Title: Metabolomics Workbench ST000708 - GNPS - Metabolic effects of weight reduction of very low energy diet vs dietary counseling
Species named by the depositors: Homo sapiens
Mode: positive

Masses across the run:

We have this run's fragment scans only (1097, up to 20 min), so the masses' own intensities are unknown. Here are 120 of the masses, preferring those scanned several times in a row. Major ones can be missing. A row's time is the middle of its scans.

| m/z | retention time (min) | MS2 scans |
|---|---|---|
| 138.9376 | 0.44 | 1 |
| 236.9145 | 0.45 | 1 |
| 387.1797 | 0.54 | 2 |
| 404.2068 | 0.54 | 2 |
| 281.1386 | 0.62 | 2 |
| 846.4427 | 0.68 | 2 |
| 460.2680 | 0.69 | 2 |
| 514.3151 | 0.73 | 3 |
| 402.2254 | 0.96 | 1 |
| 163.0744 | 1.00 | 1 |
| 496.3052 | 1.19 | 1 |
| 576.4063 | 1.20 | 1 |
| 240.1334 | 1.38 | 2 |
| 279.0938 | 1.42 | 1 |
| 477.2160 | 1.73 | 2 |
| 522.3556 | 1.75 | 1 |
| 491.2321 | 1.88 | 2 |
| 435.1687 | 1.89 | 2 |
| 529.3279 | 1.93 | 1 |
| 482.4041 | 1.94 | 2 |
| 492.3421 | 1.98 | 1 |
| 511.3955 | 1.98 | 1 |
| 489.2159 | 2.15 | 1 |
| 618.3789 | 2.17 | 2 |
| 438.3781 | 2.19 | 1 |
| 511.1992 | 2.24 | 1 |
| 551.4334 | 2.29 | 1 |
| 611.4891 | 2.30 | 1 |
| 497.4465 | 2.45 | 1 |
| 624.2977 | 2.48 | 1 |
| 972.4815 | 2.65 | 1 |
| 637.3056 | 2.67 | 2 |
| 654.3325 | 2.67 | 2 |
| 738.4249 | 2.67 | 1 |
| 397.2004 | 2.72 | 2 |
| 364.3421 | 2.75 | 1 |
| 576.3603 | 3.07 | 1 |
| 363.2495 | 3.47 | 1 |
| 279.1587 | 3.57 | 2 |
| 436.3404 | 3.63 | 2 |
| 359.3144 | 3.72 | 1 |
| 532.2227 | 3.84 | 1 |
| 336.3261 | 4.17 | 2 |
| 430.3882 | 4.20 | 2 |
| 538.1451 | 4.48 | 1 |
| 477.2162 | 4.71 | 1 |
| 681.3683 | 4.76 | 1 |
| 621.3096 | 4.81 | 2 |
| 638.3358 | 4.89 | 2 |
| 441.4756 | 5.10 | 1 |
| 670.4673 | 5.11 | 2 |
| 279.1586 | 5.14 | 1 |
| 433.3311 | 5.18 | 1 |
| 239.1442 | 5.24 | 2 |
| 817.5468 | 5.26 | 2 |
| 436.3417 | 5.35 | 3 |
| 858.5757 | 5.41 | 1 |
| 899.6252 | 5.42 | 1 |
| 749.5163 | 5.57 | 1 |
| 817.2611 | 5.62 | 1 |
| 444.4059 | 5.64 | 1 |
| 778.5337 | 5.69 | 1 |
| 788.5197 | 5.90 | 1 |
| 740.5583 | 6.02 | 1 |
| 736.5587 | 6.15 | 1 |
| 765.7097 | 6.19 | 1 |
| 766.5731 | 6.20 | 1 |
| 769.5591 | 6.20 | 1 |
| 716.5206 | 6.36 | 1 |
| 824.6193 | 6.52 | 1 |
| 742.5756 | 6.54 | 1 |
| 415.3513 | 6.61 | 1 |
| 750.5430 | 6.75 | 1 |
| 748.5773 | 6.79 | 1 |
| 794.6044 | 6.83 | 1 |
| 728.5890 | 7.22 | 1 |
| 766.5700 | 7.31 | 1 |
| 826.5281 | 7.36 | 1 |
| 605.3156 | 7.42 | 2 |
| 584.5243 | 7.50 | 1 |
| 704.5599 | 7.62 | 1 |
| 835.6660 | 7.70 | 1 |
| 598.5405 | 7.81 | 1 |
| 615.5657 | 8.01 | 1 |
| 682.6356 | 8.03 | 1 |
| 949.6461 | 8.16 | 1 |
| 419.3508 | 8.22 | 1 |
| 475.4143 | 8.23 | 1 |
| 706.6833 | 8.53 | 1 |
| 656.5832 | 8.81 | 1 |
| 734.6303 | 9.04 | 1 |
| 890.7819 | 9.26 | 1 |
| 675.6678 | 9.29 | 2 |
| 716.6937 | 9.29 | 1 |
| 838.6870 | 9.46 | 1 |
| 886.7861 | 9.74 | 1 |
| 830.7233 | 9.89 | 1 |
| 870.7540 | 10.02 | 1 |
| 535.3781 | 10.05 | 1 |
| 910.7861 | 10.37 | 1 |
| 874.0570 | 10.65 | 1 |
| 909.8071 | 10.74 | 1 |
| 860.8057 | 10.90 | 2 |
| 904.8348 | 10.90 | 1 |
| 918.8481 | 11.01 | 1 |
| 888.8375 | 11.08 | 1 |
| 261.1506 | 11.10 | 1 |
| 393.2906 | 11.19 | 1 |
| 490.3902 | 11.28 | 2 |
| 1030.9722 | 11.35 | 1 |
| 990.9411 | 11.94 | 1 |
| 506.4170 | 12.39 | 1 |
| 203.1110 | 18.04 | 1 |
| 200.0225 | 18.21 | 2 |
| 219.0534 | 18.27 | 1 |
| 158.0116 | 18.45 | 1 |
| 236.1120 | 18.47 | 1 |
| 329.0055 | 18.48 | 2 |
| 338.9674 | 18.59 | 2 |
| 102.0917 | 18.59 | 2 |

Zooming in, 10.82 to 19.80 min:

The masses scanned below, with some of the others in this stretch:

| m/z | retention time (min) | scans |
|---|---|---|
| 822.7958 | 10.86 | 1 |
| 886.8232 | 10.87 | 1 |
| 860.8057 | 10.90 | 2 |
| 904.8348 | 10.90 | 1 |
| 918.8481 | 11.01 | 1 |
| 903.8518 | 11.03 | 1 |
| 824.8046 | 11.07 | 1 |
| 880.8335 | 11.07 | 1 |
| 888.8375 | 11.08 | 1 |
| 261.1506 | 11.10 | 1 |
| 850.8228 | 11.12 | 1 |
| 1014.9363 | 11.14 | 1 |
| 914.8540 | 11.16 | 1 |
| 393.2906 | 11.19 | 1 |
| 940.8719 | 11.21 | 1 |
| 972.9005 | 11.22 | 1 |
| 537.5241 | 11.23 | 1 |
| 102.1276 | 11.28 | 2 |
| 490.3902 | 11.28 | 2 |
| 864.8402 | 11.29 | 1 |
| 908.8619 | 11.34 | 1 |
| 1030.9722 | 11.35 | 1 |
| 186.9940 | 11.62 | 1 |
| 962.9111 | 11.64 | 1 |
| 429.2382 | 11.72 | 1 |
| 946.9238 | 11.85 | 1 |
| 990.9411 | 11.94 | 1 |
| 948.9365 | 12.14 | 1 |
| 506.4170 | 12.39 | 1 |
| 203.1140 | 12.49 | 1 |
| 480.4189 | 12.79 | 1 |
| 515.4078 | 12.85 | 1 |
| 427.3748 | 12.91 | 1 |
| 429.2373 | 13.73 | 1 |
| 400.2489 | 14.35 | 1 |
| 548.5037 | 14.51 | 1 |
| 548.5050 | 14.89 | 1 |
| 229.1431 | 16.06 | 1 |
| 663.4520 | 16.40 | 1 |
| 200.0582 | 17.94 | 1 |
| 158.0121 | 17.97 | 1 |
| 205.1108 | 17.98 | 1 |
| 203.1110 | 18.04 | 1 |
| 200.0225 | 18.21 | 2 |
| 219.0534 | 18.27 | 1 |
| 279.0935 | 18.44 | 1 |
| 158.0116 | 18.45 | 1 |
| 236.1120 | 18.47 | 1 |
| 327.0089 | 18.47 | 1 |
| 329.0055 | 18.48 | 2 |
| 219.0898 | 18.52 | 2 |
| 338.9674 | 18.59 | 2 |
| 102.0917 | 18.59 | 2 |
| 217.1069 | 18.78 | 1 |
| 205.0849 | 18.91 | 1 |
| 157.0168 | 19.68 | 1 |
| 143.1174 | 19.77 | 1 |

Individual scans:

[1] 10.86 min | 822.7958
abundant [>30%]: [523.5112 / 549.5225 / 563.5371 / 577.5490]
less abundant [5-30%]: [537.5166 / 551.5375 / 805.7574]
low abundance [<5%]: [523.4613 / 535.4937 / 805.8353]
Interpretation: Ion formula probably C52H104NO5+.
Peak assignments:
- 549.5225 = C36H69O3+
- 551.5375 = C36H71O3+
- 563.5371 = C37H71O3+
- 805.7574 = C52H101O5+

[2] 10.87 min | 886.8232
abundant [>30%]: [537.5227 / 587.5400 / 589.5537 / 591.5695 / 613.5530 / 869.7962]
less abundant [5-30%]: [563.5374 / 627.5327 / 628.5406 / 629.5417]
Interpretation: Ion formula probably C57H108NO5+.
Peak assignments:
- 537.5227 = C35H69O3+
- 563.5374 = C37H71O3+
- 587.5400 = C39H71O3+
- 589.5537 = C39H73O3+
- 591.5695 = C39H75O3+
- 613.5530 = C41H73O3+
- 628.5406 = C41H72O4+•
- 869.7962 = C57H105O5+

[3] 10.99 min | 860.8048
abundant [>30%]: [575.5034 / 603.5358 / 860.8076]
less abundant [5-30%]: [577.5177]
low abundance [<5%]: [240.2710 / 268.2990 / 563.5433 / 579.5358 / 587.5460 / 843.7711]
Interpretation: C55H106NO5+; most likely C55H102O5 as [M+NH4]+. No structure assigned.
Peak assignments:
- 575.5034 = C37H67O4+
- 577.5177 = C37H69O4+
- 603.5358 = C39H71O4+
- 860.8076 = C55H106NO5+ precursor

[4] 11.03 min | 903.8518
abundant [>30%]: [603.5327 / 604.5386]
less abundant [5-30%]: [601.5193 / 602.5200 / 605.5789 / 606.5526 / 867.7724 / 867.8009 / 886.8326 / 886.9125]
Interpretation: Composition C57H111N2O5+; not identified further. Another ion of the same compound would help confirm this.
Peak assignments:
- 603.5327 = C39H71O4+
- 604.5386 = C39H72O4+•

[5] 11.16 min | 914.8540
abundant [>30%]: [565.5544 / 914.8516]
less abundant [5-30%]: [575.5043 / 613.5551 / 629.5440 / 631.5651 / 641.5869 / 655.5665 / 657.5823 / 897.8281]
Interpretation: Ion formula probably C59H112NO5+.
Peak assignments:
- 565.5544 = C37H73O3+
- 575.5043 = C37H67O4+
- 613.5551 = C41H73O3+
- 631.5651 = C41H75O4+
- 641.5869 = C43H77O3+
- 657.5823 = C43H77O4+
- 897.8281 = C59H109O5+
- 914.8516 = C59H112NO5+ precursor

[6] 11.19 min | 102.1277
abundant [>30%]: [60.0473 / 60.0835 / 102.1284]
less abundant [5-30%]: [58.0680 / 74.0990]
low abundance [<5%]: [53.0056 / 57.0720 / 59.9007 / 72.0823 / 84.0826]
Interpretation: Ion formula probably C6H16N+. May be an in-source fragment.

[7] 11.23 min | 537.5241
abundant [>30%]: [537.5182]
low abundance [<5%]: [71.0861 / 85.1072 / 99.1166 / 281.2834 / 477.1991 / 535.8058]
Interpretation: Fragments with one fitting formula: 99.1166 C7H15+, 71.0861 C5H11+.

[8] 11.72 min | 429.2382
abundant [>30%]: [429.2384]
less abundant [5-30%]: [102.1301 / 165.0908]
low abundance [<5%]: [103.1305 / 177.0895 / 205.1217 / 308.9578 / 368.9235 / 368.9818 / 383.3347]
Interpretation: Unknown.

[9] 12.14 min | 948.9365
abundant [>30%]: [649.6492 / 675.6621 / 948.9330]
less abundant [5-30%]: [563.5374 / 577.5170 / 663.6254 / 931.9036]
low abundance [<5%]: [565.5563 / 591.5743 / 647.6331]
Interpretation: Ion formula probably C61H122NO5+.
Peak assignments:
- 563.5374 = C37H71O3+
- 647.6331 = C43H83O3+
- 649.6492 = C43H85O3+
- 663.6254 = C43H83O4+
- 675.6621 = C45H87O3+
- 931.9036 = C61H119O5+
- 948.9330 = C61H122NO5+ precursor

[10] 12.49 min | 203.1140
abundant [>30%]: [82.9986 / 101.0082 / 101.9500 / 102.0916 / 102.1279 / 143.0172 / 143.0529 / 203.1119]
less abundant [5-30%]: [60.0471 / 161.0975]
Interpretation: Fragments with one fitting formula: 102.0916 C5H12NO+.

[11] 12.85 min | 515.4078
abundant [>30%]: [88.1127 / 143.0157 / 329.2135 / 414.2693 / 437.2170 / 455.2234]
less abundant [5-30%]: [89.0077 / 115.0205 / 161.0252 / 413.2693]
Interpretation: Fragments with one fitting formula: 88.1127 C5H14N+.

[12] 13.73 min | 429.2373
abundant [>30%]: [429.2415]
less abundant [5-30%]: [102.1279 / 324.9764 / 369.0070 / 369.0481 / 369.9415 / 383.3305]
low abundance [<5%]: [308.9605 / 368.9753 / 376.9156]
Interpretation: Fragments with one fitting formula: 102.1279 C6H16N+.

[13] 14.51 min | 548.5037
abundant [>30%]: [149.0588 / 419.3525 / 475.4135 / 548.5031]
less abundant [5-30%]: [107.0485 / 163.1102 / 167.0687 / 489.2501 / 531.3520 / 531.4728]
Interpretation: [M+NH4]+ of C35H62O3; probably Irganox 1076, CCCCCCCCCCCCCCCCCCOC(=O)CCc1cc(C(C)(C)C)c(O)c(C(C)(C)C)c1 or a near isomer.
Chance of each structure for C35H62O3 [M+NH4]+:
- Irganox 1076, CCCCCCCCCCCCCCCCCCOC(=O)CCc1cc(C(C)(C)C)c(O)c(C(C)(C)C)c1, p=39%
- octadecyl 3-(2,3-ditert-butyl-4-hydroxyphenyl)propanoate, CCCCCCCCCCCCCCCCCCOC(=O)CCc1ccc(O)c(C(C)(C)C)c1C(C)(C)C, p=3%
- none of these, p=58%
Peak assignments:
- 107.0485 = C7H7O+
- 149.0588 = C9H9O2+
- 163.1102 = C11H15O+
- 167.0687 = C9H11O3+
- 419.3525 = C27H47O3+
- 475.4135 = C31H55O3+
- 531.4728 = C35H63O3+
- 548.5031 = C35H66NO3+ precursor

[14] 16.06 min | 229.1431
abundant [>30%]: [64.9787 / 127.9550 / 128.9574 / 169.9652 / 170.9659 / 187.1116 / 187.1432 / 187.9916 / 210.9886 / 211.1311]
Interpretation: Mass differences fit H2O to 211.1311.

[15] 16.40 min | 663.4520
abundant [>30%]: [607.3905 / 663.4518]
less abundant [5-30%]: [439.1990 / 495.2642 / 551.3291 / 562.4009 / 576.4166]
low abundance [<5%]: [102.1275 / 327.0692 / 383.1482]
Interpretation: Ion formula probably C42H64O4P+. This spectrum alone may not be enough to confirm it.
Chance of each structure for C42H63O4P [M+H]+:
- Tris(2,4-di-tert-butylphenyl)phosphate, CC(C)(C)c1ccc(OP(=O)(Oc2ccc(C(C)(C)C)cc2C(C)(C)C)Oc2ccc(C(C)(C)C)cc2C(C)(C)C)c(C(C)(C)C)c1, p=20%
- none of these, p=80%
Peak assignments:
- 439.1990 = C26H32O4P+
- 495.2642 = C30H40O4P+
- 551.3291 = C34H48O4P+
- 607.3905 = C38H56O4P+
- 663.4518 = C42H64O4P+ precursor

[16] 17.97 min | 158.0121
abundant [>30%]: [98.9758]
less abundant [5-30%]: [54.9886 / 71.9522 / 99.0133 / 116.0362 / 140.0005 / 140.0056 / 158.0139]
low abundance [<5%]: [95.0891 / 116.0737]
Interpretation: Likely inorganic or metal-containing ion.

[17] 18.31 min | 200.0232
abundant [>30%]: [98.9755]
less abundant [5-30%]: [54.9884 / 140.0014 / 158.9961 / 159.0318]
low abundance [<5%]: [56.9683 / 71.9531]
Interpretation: Reads as calcium adduct ion (CaC6H10NO4+).

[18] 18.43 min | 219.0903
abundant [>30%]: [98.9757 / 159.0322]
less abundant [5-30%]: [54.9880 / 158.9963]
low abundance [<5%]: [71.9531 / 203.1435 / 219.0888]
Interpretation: Likely metal adduct ion.

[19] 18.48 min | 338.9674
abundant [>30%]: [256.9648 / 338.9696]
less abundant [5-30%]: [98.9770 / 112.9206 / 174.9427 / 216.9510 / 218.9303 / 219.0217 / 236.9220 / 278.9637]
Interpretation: Likely inorganic or metal-containing ion.

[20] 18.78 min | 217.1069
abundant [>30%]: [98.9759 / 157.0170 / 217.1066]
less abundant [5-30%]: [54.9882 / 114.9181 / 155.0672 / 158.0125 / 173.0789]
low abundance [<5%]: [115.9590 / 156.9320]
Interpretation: Ion formula probably C10H17O5+. This spectrum alone may not be enough to confirm it. Much of the strong signal is not assigned to this ion.

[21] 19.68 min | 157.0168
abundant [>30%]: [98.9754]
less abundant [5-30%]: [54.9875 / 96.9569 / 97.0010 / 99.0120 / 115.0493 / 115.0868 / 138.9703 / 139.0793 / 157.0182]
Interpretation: No confident match or formula.

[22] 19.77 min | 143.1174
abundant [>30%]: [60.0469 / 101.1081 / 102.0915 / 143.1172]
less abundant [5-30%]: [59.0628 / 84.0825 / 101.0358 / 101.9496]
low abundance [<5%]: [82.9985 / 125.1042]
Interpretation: Ion formula probably C7H15N2O+. This spectrum alone may not be enough to confirm it.
Peak assignments:
- 101.1081 = C5H13N2+
- 102.0915 = C5H12NO+
- 143.1172 = C7H15N2O+ precursor

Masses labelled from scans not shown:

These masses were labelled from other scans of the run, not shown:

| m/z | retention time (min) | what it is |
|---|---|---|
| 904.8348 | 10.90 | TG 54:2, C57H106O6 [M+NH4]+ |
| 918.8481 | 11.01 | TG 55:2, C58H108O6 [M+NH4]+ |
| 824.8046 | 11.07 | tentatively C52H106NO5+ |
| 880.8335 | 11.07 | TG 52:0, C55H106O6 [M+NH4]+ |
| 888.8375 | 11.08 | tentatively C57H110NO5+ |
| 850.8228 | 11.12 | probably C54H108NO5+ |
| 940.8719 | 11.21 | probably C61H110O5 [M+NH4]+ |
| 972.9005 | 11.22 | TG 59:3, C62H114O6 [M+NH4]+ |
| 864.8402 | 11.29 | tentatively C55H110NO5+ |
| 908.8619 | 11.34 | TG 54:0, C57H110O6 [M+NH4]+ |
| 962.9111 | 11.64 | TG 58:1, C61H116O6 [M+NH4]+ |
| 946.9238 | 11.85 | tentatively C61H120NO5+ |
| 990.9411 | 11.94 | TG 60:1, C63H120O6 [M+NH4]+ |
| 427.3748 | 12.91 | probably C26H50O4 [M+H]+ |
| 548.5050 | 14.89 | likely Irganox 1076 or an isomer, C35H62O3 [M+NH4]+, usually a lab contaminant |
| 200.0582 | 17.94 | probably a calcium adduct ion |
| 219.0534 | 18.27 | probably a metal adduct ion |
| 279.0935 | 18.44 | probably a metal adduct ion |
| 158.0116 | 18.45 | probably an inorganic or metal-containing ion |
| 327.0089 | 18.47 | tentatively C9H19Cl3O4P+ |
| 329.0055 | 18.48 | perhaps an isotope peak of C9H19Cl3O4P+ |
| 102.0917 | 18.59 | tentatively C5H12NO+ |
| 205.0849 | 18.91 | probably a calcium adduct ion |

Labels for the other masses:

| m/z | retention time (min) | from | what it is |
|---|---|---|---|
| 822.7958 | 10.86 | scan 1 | tentatively C52H104NO5+ |
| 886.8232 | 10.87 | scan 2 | tentatively C57H108NO5+ |
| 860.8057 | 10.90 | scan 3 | probably C55H102O5 [M+NH4]+ |
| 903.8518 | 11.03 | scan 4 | probably C57H111N2O5+ |
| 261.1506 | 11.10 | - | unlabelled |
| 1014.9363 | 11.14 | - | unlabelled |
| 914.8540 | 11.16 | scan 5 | tentatively C59H112NO5+ |
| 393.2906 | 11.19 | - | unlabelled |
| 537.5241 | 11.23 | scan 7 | unlabelled |
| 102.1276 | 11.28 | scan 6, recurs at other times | tentatively C6H16N+ (perhaps background, or a peak's tail) |
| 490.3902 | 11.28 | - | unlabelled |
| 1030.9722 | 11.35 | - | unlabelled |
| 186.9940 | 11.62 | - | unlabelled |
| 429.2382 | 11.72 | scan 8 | unlabelled |
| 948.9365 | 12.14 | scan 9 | tentatively C61H122NO5+ |
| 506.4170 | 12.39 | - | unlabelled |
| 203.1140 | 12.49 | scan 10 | unlabelled |
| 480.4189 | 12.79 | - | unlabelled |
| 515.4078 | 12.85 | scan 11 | unlabelled |
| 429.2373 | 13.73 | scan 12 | unlabelled |
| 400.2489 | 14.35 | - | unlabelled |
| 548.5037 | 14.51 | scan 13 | likely Irganox 1076 or an isomer, C35H62O3 [M+NH4]+, usually a lab contaminant |
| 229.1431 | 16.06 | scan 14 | unlabelled |
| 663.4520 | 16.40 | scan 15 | tentatively C42H64O4P+ |
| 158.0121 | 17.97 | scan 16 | probably an inorganic or metal-containing ion |
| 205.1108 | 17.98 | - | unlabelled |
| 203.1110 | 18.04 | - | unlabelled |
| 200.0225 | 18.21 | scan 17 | probably a calcium adduct ion |
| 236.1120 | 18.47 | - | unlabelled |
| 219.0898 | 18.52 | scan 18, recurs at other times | probably a metal adduct ion (perhaps background, or a peak's tail) |
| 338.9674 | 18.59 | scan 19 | probably an inorganic or metal-containing ion |
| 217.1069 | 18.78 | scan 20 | tentatively C10H17O5+ (the spectrum may be mixed) |
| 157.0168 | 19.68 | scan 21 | unlabelled |
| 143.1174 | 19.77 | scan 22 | tentatively C7H15N2O+ |